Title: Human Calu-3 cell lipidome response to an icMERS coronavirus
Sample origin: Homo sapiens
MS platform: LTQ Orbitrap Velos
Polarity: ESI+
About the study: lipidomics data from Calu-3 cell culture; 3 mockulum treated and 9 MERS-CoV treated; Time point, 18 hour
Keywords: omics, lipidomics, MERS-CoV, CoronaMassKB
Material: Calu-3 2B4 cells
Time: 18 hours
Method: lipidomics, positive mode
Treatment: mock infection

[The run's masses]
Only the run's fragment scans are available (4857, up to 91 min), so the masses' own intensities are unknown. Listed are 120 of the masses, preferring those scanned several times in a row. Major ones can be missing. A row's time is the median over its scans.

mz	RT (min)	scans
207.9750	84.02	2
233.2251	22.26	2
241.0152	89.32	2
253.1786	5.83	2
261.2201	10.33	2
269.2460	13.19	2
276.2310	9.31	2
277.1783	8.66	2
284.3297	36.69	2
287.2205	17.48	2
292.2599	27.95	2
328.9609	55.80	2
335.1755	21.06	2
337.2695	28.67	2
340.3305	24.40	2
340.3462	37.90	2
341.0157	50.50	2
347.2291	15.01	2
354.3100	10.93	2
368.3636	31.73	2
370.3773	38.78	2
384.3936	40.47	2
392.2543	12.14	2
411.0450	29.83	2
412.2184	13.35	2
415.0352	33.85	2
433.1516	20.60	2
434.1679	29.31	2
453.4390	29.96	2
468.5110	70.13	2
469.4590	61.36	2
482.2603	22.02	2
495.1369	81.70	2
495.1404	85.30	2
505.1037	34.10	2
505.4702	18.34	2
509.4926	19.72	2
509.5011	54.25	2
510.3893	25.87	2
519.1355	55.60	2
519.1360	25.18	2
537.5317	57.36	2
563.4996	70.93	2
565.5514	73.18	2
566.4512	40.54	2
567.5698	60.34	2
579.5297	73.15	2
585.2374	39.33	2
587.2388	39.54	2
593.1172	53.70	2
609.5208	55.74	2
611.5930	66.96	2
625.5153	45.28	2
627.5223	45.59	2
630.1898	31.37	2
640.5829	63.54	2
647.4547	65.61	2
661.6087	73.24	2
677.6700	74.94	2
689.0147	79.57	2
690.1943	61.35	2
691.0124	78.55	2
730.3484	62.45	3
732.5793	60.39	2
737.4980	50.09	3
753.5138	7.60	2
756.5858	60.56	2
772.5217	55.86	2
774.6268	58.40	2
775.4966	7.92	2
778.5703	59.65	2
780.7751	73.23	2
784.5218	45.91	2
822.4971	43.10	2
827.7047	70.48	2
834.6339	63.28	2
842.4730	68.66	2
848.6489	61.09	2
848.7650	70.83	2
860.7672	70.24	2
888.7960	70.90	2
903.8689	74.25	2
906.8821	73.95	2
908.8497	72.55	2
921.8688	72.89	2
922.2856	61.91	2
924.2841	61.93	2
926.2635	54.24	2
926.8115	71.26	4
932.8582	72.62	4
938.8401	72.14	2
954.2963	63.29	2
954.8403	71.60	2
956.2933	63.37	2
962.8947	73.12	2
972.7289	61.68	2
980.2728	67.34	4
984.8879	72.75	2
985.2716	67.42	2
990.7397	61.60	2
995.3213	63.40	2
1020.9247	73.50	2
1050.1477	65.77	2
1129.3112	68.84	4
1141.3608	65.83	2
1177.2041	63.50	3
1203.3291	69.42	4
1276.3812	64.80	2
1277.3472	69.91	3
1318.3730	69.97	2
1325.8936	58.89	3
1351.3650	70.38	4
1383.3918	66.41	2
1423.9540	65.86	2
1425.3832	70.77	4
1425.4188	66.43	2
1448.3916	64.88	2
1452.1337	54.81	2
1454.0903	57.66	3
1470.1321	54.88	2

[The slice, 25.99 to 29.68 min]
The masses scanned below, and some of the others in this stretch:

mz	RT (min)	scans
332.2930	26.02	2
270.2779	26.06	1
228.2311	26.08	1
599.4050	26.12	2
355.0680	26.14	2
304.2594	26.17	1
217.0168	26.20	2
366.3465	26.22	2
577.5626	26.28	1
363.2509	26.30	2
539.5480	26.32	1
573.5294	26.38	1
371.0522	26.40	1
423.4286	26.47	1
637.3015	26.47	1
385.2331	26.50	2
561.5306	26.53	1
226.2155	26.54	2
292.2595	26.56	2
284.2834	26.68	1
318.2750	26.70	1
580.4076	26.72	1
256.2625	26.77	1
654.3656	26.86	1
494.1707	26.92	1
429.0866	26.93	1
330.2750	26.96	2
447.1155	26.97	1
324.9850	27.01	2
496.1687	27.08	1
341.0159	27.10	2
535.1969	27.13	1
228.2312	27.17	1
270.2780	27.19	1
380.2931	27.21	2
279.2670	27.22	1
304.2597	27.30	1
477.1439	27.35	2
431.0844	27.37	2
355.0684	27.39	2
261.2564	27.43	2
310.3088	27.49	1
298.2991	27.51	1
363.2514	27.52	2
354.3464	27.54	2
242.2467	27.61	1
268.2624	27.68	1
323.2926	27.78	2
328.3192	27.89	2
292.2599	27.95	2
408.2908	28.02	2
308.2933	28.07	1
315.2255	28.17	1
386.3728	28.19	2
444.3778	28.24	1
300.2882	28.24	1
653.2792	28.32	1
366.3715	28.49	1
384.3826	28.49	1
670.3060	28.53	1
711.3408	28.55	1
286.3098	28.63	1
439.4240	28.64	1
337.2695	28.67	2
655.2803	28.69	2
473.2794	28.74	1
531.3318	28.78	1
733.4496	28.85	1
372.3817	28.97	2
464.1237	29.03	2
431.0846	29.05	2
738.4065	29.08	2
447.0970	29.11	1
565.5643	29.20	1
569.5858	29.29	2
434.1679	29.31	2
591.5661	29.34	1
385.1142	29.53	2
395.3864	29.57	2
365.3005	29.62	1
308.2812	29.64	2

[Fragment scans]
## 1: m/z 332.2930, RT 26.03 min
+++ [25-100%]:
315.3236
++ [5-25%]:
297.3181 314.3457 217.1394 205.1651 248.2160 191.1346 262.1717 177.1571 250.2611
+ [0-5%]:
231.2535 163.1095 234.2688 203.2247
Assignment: Ion formula C22H38NO+; adduct and structure open. This scan alone may not settle the call. Some main peaks are unassigned, so the spectrum may be mixed.

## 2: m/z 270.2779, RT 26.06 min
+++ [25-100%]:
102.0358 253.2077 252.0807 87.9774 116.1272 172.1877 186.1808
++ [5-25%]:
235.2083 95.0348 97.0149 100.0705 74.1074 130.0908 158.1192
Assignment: Best ion formula, uncertain: C17H36NO+. Some main peaks are unassigned, so the spectrum may be mixed.

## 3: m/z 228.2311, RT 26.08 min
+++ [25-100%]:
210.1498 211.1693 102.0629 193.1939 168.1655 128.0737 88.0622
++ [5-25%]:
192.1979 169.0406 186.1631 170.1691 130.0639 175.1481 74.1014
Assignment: Best ion formula, uncertain: C14H30NO+. Some main peaks are unassigned, so the spectrum may be mixed.

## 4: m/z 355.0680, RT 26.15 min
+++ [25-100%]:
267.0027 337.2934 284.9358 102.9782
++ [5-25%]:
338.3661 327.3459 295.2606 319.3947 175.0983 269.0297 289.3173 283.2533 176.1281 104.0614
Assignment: Reads as siloxane background ion. This scan alone may not settle the call.

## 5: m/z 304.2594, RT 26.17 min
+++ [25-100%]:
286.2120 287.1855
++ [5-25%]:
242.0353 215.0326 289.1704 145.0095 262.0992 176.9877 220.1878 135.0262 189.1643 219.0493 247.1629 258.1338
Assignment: Ion formula C18H35NNaO+; adduct and structure open. This ion alone may not settle the call.

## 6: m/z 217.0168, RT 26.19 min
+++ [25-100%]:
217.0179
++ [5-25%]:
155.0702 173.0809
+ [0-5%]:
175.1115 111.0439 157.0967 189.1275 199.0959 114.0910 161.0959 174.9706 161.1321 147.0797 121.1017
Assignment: Small ions: 111.0439 C6H7O2+.

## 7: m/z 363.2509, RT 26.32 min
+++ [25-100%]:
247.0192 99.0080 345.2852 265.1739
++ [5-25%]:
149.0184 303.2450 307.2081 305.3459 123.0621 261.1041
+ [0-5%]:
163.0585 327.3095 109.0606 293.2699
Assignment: Likely formula C22H34O4 ([M+H]+, ion C22H35O4+). Some main peaks are unassigned, so the spectrum may be mixed.

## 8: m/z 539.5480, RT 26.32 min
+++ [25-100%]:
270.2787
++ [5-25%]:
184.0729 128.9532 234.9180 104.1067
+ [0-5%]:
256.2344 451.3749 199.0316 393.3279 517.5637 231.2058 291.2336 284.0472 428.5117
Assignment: Best ion formula, uncertain: C34H71N2O2+.
Assigned peaks:
  104.1067 = C5H14NO+
  270.2787 = C17H36NO+

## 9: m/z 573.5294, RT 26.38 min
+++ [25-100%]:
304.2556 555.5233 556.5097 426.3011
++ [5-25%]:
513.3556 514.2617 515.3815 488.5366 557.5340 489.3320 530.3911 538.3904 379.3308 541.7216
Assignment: Best ion formula, uncertain: C35H70N2NaO2+. This ion alone may not settle the call.

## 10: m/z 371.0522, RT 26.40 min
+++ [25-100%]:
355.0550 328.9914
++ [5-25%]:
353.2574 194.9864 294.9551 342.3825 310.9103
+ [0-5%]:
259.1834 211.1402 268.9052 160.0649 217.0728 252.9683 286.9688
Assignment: Reads as metal adduct ion. This scan alone may not settle the call.

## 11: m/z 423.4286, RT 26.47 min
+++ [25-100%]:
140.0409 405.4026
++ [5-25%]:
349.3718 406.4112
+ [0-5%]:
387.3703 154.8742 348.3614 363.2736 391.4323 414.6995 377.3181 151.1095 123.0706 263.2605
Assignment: Best ion formula, uncertain: C27H55N2O+. This scan alone may not settle the call. Some main peaks are unassigned, so the spectrum may be mixed.

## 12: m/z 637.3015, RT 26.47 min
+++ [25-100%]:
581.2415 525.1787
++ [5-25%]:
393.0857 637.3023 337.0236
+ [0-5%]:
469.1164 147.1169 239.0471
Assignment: Neutral losses: C4H8 to 581.2415. Ranked ion formulas (unconfirmed): C27H50NaO15+ 0.61; C29H49O15+ 0.28. The first would be C27H50O15 as [M+Na]+. If C27H50NaO15+: fragments: 581.2415 C23H42NaO15+, 525.1787 C19H34NaO15+, 469.1164 C15H26NaO15+, 393.0857 C11H21O15+.

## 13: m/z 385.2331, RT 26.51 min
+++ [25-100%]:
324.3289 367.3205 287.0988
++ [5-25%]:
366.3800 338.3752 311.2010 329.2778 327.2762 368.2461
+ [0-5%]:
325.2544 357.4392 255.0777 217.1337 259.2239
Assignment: Ion formula C22H34NaO4+; adduct and structure open. This scan alone may not settle the call. Some main peaks are unassigned, so the spectrum may be mixed.

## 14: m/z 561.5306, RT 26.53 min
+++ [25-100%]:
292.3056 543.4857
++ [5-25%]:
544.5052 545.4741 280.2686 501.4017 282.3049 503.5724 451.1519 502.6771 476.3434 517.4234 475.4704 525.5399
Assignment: Best ion formula, uncertain: C34H70N2NaO2+. This ion alone may not settle the call. Some main peaks are unassigned, so the spectrum may be mixed.

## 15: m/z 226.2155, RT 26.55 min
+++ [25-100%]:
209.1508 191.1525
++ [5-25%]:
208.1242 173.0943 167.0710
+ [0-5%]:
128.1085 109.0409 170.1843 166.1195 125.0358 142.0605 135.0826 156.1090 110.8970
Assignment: Ion formula C14H28NO+; adduct and structure open. This scan alone may not settle the call. Some main peaks are unassigned, so the spectrum may be mixed.

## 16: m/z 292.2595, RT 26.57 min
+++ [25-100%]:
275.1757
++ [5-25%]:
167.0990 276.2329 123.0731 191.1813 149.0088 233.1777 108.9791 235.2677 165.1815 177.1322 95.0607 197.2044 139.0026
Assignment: Best ion formula, uncertain: C17H35NNaO+. This ion alone may not settle the call. Some main peaks are unassigned, so the spectrum may be mixed.

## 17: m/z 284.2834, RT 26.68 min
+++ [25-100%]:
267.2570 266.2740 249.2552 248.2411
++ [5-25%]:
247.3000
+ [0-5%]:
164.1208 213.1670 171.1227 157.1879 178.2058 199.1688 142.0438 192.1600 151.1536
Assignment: Neutral losses: NH3 to 267.2570, H2O to 266.2740.

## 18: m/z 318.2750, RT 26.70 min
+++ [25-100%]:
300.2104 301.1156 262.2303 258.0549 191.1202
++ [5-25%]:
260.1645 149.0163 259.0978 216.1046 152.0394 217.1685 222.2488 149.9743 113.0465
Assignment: Ion formula C19H37NNaO+; adduct and structure open. This ion alone may not settle the call. Some main peaks are unassigned, so the spectrum may be mixed.

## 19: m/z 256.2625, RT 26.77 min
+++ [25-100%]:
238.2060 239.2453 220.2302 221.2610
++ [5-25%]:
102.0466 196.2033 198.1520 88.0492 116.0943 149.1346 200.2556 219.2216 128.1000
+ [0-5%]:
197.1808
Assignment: Best ion formula, uncertain: C16H34NO+. This scan alone may not settle the call. Some main peaks are unassigned, so the spectrum may be mixed.

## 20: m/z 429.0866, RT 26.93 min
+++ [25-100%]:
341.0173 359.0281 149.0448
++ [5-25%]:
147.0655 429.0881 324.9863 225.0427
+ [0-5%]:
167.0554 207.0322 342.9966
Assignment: Reads as siloxane background ion.

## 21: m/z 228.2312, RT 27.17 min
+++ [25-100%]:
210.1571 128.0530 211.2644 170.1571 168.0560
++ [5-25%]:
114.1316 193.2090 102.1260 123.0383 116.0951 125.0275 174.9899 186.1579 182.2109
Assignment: Best ion formula, uncertain: C14H30NO+. Some main peaks are unassigned, so the spectrum may be mixed.

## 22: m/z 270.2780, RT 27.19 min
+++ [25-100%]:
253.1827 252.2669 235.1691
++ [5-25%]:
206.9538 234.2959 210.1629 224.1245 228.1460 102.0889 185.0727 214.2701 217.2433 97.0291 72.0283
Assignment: Best ion formula, uncertain: C17H36NO+. Some main peaks are unassigned, so the spectrum may be mixed.

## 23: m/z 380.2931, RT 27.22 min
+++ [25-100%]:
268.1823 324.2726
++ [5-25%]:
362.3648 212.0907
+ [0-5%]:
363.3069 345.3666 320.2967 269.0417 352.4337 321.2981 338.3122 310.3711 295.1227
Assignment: Ion formula C26H38NO+; adduct and structure open. This scan alone may not settle the call.
Assigned peaks:
  268.1823 = C19H24O+•

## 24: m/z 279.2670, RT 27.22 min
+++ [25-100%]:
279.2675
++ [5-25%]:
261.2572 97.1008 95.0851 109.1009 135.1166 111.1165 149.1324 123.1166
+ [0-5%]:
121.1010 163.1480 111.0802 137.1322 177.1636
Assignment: Tentatively the lipid FA 19:1 (C19H36O2, [M+H-H2O]+).
Assigned peaks:
  95.0851 = C7H11+
  97.1008 = C7H13+
  109.1009 = C8H13+
  111.0802 = C7H11O+
  111.1165 = C8H15+
  121.1010 = C9H13+
  123.1166 = C9H15+
  135.1166 = C10H15+
  137.1322 = C10H17+
  149.1324 = C11H17+
  163.1480 = C12H19+
  177.1636 = C13H21+
  261.2572 = C19H33+
  279.2675 = precursor

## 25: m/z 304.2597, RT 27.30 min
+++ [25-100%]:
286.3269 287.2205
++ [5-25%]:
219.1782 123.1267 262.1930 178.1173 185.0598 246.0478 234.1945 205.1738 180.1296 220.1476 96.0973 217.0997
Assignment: Ion formula C18H35NNaO+; adduct and structure open. This ion alone may not settle the call. Some main peaks are unassigned, so the spectrum may be mixed.

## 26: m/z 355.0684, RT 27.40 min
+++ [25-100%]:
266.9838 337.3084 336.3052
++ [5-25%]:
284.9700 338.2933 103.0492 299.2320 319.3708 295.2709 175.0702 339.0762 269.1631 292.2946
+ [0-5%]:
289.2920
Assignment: Reads as siloxane background ion. This scan alone may not settle the call.

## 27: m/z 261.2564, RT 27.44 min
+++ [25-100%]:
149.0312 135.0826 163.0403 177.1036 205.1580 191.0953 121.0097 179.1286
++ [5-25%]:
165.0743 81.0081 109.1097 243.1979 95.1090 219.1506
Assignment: Ion formula C19H33+; adduct and structure open. This scan alone may not settle the call. Some main peaks are unassigned, so the spectrum may be mixed.

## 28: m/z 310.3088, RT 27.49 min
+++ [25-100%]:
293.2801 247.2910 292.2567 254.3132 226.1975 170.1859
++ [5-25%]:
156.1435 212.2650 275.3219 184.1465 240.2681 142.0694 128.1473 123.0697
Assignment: Best ion formula, uncertain: C20H40NO+. Some main peaks are unassigned, so the spectrum may be mixed.

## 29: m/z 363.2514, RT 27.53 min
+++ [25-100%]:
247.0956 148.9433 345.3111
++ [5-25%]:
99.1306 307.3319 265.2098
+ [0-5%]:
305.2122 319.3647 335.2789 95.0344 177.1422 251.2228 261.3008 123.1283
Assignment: Best ion formula, uncertain: C22H35O4+. Some main peaks are unassigned, so the spectrum may be mixed.

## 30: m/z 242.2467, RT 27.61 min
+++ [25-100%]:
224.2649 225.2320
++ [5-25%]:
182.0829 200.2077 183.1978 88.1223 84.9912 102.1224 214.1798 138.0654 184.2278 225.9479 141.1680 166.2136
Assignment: Best ion formula, uncertain: C15H32NO+. Some main peaks are unassigned, so the spectrum may be mixed.

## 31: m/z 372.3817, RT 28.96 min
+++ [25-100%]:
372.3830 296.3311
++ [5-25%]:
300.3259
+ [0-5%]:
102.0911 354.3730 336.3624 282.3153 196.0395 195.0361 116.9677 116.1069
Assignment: Likely formula C23H49NO2 ([M+H]+, ion C23H50NO2+).
Assigned peaks:
  102.0911 = C5H12NO+
  296.3311 = C20H42N+
  300.3259 = C19H42NO+
  354.3730 = C23H48NO+
  372.3830 = precursor

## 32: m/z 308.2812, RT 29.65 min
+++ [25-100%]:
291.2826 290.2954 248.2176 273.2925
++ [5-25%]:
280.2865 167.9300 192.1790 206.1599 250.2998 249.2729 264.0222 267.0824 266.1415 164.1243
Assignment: Neutral losses: CO to 280.2865.

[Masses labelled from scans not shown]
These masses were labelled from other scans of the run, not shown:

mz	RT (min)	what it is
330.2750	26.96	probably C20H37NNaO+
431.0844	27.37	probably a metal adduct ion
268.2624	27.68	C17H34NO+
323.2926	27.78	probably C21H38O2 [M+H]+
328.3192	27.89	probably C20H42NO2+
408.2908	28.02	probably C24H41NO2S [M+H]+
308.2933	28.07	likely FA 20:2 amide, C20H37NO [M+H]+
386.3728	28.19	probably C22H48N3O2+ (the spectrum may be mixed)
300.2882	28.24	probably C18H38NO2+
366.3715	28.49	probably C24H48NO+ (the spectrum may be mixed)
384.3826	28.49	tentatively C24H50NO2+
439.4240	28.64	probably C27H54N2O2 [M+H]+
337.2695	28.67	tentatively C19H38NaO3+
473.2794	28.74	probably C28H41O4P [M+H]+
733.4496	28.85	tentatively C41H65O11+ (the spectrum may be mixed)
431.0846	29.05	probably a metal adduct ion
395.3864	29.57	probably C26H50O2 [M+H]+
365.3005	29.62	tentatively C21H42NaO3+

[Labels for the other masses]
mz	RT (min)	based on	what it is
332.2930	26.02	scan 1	probably C22H38NO+ (the spectrum may be mixed)
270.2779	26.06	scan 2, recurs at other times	tentatively C17H36NO+ (the spectrum may be mixed) (perhaps background, or a peak's tail)
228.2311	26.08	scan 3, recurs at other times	tentatively C14H30NO+ (the spectrum may be mixed) (perhaps background, or a peak's tail)
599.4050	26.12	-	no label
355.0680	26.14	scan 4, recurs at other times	probably a siloxane background ion (perhaps background, or a peak's tail)
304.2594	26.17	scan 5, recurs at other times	probably C18H35NNaO+ (perhaps background, or a peak's tail)
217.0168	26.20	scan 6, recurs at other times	no label (perhaps background, or a peak's tail)
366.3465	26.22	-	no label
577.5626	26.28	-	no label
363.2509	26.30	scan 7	probably C22H34O4 [M+H]+ (the spectrum may be mixed)
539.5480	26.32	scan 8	tentatively C34H71N2O2+
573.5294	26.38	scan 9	tentatively C35H70N2NaO2+
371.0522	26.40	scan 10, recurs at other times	probably a metal adduct ion (perhaps background, or a peak's tail)
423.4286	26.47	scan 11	tentatively C27H55N2O+ (the spectrum may be mixed)
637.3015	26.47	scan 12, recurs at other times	no label (perhaps background, or a peak's tail)
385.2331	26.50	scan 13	probably C22H34NaO4+ (the spectrum may be mixed)
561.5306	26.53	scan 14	tentatively C34H70N2NaO2+ (the spectrum may be mixed)
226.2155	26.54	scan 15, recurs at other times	probably C14H28NO+ (the spectrum may be mixed) (perhaps background, or a peak's tail)
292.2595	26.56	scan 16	tentatively C17H35NNaO+ (the spectrum may be mixed)
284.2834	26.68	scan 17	no label
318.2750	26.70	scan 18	probably C19H37NNaO+ (the spectrum may be mixed)
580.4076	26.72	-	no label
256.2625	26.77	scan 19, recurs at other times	tentatively C16H34NO+ (the spectrum may be mixed) (perhaps background, or a peak's tail)
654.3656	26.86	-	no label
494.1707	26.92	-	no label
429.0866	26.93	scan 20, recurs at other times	probably a siloxane background ion (perhaps background, or a peak's tail)
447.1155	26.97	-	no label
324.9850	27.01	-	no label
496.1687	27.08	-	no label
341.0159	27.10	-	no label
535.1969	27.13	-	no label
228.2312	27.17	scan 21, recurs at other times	tentatively C14H30NO+ (the spectrum may be mixed) (perhaps background, or a peak's tail)
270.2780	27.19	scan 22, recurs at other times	tentatively C17H36NO+ (the spectrum may be mixed) (perhaps background, or a peak's tail)
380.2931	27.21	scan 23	probably C26H38NO+
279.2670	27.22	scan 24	tentatively FA 19:1, C19H36O2 [M+H-H2O]+
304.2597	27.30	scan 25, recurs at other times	probably C18H35NNaO+ (the spectrum may be mixed) (perhaps background, or a peak's tail)
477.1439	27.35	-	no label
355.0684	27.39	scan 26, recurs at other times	probably a siloxane background ion (perhaps background, or a peak's tail)
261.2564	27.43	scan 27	probably C19H33+ (the spectrum may be mixed)
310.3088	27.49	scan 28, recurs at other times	tentatively C20H40NO+ (the spectrum may be mixed) (perhaps background, or a peak's tail)
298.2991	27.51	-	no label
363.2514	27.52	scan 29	tentatively C22H35O4+ (the spectrum may be mixed)
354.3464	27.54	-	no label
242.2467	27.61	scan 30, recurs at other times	tentatively C15H32NO+ (the spectrum may be mixed) (perhaps background, or a peak's tail)
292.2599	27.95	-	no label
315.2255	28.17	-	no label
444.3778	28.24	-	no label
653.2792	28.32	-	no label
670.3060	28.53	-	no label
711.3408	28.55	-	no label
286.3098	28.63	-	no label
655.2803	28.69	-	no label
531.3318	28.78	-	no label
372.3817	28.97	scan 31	probably C23H49NO2 [M+H]+
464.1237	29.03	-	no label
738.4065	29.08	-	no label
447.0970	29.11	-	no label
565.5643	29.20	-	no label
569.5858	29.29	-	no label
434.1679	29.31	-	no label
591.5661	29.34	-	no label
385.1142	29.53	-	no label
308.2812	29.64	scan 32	no label